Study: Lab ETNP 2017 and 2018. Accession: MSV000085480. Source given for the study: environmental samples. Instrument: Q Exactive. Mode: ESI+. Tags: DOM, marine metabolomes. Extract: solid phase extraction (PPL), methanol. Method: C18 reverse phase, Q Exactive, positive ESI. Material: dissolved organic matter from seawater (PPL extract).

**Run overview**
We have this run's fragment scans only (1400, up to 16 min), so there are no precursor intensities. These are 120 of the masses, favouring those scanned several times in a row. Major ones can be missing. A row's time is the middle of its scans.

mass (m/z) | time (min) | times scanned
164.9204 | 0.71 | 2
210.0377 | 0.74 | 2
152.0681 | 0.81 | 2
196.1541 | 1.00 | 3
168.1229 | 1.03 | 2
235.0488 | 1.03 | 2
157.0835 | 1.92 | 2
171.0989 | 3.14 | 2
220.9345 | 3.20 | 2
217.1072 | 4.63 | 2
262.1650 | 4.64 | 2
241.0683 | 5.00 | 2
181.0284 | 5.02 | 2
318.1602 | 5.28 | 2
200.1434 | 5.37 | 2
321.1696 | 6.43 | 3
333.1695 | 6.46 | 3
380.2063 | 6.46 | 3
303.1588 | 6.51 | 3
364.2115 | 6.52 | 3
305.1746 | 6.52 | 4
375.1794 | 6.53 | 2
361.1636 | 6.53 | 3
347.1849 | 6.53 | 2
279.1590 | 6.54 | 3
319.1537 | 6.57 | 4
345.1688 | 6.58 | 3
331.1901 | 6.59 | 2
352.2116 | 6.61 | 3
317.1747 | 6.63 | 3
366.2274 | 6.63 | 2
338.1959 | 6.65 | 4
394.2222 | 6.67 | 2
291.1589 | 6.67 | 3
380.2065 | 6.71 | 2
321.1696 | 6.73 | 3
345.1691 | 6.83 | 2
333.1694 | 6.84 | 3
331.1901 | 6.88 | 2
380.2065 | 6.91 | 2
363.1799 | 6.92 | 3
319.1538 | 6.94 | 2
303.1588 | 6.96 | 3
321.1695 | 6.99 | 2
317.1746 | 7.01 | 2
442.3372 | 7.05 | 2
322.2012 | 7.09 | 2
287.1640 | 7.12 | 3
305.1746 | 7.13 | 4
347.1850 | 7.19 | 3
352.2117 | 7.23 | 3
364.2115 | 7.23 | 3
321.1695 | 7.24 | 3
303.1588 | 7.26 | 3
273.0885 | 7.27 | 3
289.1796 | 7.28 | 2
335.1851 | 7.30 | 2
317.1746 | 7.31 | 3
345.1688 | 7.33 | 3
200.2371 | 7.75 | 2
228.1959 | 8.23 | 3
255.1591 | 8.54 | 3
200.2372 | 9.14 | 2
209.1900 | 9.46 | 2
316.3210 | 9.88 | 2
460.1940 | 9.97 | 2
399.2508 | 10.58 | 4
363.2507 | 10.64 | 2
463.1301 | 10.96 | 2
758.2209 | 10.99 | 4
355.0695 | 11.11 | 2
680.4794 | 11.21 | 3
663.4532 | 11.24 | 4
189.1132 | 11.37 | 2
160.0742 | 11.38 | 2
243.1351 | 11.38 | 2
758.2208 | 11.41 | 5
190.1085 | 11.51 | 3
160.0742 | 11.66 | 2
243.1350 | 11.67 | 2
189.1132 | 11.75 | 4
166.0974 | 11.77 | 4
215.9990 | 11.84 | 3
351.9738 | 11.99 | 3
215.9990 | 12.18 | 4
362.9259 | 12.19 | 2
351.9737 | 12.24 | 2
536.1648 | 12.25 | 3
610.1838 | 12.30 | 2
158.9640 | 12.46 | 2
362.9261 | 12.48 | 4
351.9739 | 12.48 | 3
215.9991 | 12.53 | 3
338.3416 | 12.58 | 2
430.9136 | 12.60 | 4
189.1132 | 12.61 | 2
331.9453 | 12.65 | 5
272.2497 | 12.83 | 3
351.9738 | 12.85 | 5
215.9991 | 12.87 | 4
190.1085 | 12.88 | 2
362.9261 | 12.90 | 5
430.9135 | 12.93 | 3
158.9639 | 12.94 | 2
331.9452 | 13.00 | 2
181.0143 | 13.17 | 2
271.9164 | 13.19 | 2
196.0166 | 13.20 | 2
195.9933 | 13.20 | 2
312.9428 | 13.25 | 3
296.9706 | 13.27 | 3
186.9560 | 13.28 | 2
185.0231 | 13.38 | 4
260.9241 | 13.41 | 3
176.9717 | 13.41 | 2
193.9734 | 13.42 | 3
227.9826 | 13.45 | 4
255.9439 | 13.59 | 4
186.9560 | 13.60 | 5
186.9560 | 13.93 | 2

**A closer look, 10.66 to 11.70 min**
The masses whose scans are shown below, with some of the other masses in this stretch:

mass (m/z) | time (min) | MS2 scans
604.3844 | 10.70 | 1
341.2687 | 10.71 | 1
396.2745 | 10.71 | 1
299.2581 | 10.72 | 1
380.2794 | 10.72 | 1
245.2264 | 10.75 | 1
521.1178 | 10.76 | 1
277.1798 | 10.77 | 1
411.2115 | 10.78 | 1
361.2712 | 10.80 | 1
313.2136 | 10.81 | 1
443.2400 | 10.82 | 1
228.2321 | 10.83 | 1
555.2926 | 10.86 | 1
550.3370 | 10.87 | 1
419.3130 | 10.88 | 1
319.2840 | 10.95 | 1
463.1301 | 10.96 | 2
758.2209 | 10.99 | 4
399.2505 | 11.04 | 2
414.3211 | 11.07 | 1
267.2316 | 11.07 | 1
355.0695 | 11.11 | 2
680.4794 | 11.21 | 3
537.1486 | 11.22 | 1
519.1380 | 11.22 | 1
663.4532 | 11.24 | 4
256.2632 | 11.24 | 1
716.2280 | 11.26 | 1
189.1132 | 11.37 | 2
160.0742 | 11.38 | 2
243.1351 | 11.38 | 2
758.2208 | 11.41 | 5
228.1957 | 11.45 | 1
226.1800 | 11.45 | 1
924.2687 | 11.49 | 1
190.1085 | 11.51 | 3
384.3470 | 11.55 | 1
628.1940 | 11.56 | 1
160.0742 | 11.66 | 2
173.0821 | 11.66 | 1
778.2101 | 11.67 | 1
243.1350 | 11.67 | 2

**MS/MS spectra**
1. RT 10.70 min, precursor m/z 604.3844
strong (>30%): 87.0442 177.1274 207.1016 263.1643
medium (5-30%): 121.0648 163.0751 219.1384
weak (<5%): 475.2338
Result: [M+NH4]+ of C34H50O8, probably Cc1cc(CCC(=O)OCCOCCOCCOC(=O)CCc2cc(C)c(O)c(C(C)(C)C)c2)cc(C(C)(C)C)c1O. Confidence 0.85. Class: Benzene and substituted derivatives.
Peak formulas, by exact mass:
  87.0442: C4H7O2+
  121.0648: C8H9O+
  163.0751: C10H11O2+
  177.1274: C12H17O+ (piece *Cc1cc(C)c(O)c(C(C)(C)C)c1)
  207.1016: C12H15O3+
  219.1384: C14H19O2+ (piece *C(=O)CCc1cc(C)c(O)c(C(C)(C)C)c1)
  263.1643: C16H23O3+ (piece *CCOC(=O)CCc1cc(C)c(O)c(C(C)(C)C)c1)
Structure candidates for C34H50O8 [M+NH4]+, most likely first:
  0.85 Cc1cc(CCC(=O)OCCOCCOCCOC(=O)CCc2cc(C)c(O)c(C(C)(C)C)c2)cc(C(C)(C)C)c1O
  0.15 other

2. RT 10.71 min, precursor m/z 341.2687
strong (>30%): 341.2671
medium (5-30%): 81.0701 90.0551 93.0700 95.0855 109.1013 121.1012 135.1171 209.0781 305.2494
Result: Ion formula C20H37O4+; adduct and structure open. Confidence 1.00.
Peak formulas, by exact mass:
  81.0701: C6H9+
  93.0700: C7H9+
  95.0855: C7H11+
  109.1013: C8H13+
  121.1012: C9H13+
  135.1171: C10H15+
  341.2671: C20H37O4+ precursor

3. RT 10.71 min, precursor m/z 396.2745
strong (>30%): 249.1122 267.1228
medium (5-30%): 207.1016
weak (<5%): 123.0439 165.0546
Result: Tentative composition C22H38NO5+. Some main peaks are unassigned, so the spectrum may be mixed.

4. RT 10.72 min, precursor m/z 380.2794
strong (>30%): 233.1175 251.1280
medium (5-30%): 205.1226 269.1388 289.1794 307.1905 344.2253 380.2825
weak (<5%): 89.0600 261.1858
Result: C22H38NO4+; most likely C22H34O4 as [M+NH4]+. No structure assigned. Some main peaks are unassigned, so the spectrum may be mixed.

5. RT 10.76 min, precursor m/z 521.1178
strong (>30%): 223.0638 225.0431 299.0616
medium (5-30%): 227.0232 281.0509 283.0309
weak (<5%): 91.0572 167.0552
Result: Reads as siloxane background ion. Confidence 0.95.

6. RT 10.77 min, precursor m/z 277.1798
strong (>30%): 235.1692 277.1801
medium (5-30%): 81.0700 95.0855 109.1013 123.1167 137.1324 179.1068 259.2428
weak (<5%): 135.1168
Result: C17H25O3+; most likely C17H24O3 as [M+H]+. No structure assigned. Confidence 0.84.
Peak formulas, by exact mass:
  81.0700: C6H9+
  95.0855: C7H11+
  109.1013: C8H13+
  123.1167: C9H15+
  135.1168: C10H15+
  137.1324: C10H17+
  179.1068: C11H15O2+ (C6H10O lost)
  235.1692: C15H23O2+ (C2H2O lost)
  277.1801: C17H25O3+ precursor

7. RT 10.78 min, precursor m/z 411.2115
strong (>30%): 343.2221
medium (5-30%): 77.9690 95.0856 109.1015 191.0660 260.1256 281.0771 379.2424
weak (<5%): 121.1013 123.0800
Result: Low-mass fragments fit 109.1015 C8H13+, 95.0856 C7H11+. Candidate ion formulas, none certain: C20H31N2O7+, score 0.16.

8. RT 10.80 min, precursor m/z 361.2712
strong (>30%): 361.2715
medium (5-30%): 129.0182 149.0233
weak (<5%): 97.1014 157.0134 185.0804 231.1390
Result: Ion formula C21H38NaO3+; adduct and structure open. This ion alone may not settle the call.

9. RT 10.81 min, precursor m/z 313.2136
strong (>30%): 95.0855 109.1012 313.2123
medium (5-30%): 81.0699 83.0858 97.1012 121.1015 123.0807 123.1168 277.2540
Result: Tentative composition C14H34O5P+. This ion alone may not settle the call. Confidence 0.71.
Peak formulas, by exact mass:
  81.0699: C6H9+
  83.0858: C6H11+
  95.0855: C7H11+
  97.1012: C7H13+
  109.1012: C8H13+
  121.1015: C9H13+
  123.0807: C8H11O+
  123.1168: C9H15+
  313.2123: C14H34O5P+ precursor

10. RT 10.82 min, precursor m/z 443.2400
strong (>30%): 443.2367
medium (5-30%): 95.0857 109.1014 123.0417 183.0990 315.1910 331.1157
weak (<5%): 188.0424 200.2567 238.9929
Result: Low-mass fragments fit 109.1014 C8H13+, 95.0857 C7H11+.

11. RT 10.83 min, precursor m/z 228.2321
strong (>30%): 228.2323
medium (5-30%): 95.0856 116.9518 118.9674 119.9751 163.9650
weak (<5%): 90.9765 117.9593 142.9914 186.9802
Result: Ion formula C14H30NO+; adduct and structure open.

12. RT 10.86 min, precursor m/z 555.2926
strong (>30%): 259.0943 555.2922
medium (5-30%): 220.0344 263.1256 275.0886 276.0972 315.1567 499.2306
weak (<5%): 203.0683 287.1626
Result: C30H44NaO8+; most likely C30H44O8 as [M+Na]+. No structure assigned. Confidence 0.93.
Peak formulas, by exact mass:
  203.0683: C10H12NaO3+
  220.0344: C9H9NaO5+•
  259.0943: C13H16NaO4+
  263.1256: C13H20NaO4+
  275.0886: C13H16NaO5+
  276.0972: C13H17NaO5+•
  287.1626: C16H24NaO3+
  315.1567: C17H24NaO4+
  499.2306: C26H36NaO8+ (C4H8 lost)
  555.2922: C30H44NaO8+ precursor

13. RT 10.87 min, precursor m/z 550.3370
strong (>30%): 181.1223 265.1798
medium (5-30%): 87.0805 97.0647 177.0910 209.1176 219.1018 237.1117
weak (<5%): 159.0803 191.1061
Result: Comes out with scan 12, and the two masses fit one molecule, C30H44O8, as [M+Na]+ there and [M+NH4]+ here. That would make the ion C30H48NO8+.
Peak formulas, by exact mass:
  87.0805: C5H11O+
  97.0647: C6H9O+
  159.0803: C11H11O+
  177.0910: C11H13O2+
  181.1223: C11H17O2+
  191.1061: C12H15O2+
  209.1176: C12H17O3+
  219.1018: C13H15O3+
  237.1117: C13H17O4+
  265.1798: C16H25O3+

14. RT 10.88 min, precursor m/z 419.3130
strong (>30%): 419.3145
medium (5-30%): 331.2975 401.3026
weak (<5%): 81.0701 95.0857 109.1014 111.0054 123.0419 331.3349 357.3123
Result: C24H44NaO4+; most likely C24H44O4 as [M+Na]+. No structure assigned. Confidence 0.97.
Peak formulas, by exact mass:
  81.0701: C6H9+
  95.0857: C7H11+
  109.1014: C8H13+
  111.0054: C3H4NaO3+
  123.0419: C5H8NaO2+
  331.2975: C21H40NaO+ (C3H4O3 lost)
  357.3123: C23H42NaO+ (CH2O3 lost)
  401.3026: C24H42NaO3+ (H2O lost)
  419.3145: C24H44NaO4+ precursor

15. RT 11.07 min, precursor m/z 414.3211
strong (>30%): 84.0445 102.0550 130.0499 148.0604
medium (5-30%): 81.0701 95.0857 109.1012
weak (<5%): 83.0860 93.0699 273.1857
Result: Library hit: Glu-C18:0; C23H43NO5; [M+H]+; C(CCCCCCCCCC)CCCCCCC(=O)NC(CCC(=O)O)C(=O)O. Branching and double-bond position are not determined by this spectrum.
Peak formulas, by exact mass:
  81.0701: C6H9+
  83.0860: C6H11+
  84.0445: C4H6NO+
  93.0699: C7H9+
  95.0857: C7H11+
  102.0550: C4H8NO2+
  109.1012: C8H13+
  130.0499: C5H8NO3+
  148.0604: C5H10NO4+

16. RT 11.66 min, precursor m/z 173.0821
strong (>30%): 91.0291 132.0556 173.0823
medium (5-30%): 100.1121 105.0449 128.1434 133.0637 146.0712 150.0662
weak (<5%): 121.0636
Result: Ion formula C9H9N4+; adduct and structure open. Confidence 0.93.
Peak formulas, by exact mass:
  91.0291: C5H3N2+ (C4H6N2 lost)
  105.0449: C6H5N2+ (C3H4N2 lost)
  132.0556: C7H6N3+ (C2H3N lost)
  133.0637: C7H7N3+•
  146.0712: C8H8N3+ (HCN lost)
  173.0823: C9H9N4+ precursor

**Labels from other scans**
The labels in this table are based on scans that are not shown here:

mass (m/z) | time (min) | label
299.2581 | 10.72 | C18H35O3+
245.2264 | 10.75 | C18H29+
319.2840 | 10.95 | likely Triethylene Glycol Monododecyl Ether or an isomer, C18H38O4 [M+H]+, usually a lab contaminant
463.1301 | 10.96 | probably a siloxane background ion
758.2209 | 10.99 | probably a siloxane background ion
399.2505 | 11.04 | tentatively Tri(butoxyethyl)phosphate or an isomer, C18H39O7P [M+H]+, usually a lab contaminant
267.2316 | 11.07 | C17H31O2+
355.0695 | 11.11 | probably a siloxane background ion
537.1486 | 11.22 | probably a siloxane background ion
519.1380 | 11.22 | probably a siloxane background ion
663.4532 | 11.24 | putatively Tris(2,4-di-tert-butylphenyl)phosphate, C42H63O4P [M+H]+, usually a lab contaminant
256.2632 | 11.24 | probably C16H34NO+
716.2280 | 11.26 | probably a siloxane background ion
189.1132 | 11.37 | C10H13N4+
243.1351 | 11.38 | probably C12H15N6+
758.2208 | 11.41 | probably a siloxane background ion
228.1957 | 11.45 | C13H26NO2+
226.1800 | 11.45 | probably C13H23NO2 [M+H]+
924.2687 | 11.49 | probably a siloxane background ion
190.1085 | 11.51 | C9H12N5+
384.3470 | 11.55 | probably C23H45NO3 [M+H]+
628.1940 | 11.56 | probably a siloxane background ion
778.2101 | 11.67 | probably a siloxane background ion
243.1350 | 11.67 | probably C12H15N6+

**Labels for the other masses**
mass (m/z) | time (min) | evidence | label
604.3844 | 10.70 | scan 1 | likely Cc1cc(CCC(=O)OCCOCCOCCOC(=O)CCc2cc(C)c(O)c(C(C)(C)C)c2)cc(C(C)(C)C)c1O, C34H50O8 [M+NH4]+, usually a lab contaminant
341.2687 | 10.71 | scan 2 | C20H37O4+
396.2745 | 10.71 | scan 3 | tentatively C22H38NO5+ (the spectrum may be mixed)
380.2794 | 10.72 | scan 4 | probably C22H34O4 [M+NH4]+ (the spectrum may be mixed)
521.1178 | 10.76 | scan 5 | probably a siloxane background ion
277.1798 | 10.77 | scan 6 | probably C17H24O3 [M+H]+
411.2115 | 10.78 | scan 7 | unknown
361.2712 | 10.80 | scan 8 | probably C21H38NaO3+
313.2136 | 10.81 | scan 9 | tentatively C14H34O5P+
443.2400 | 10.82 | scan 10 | unknown
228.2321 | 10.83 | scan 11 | probably C14H30NO+
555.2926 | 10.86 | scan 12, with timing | probably [M+Na]+ of the molecule that gives 550.3370 (C30H44O8)
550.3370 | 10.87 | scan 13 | probably C30H44O8 [M+NH4]+
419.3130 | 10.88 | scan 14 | probably C24H44O4 [M+Na]+
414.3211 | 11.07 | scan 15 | putatively Glu-C18:0 or an isomer, C23H43NO5 [M+H]+
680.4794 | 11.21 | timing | probably [M+NH4]+ of the molecule that gives 663.4532 (putatively Tris(2,4-di-tert-butylphenyl)phosphate), usually a lab contaminant
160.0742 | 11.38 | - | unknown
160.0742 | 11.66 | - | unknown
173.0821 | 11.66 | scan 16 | C9H9N4+

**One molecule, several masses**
- At 10.87 min, 2 masses probably come from one molecule, C30H44O8: 550.3370 [M+NH4]+ and 555.2926 [M+Na]+.
- At 11.24 min, 2 masses probably come from one molecule, putatively Tris(2,4-di-tert-butylphenyl)phosphate (C42H63O4P), usually a lab contaminant: 663.4532 [M+H]+ and 680.4794 [M+NH4]+.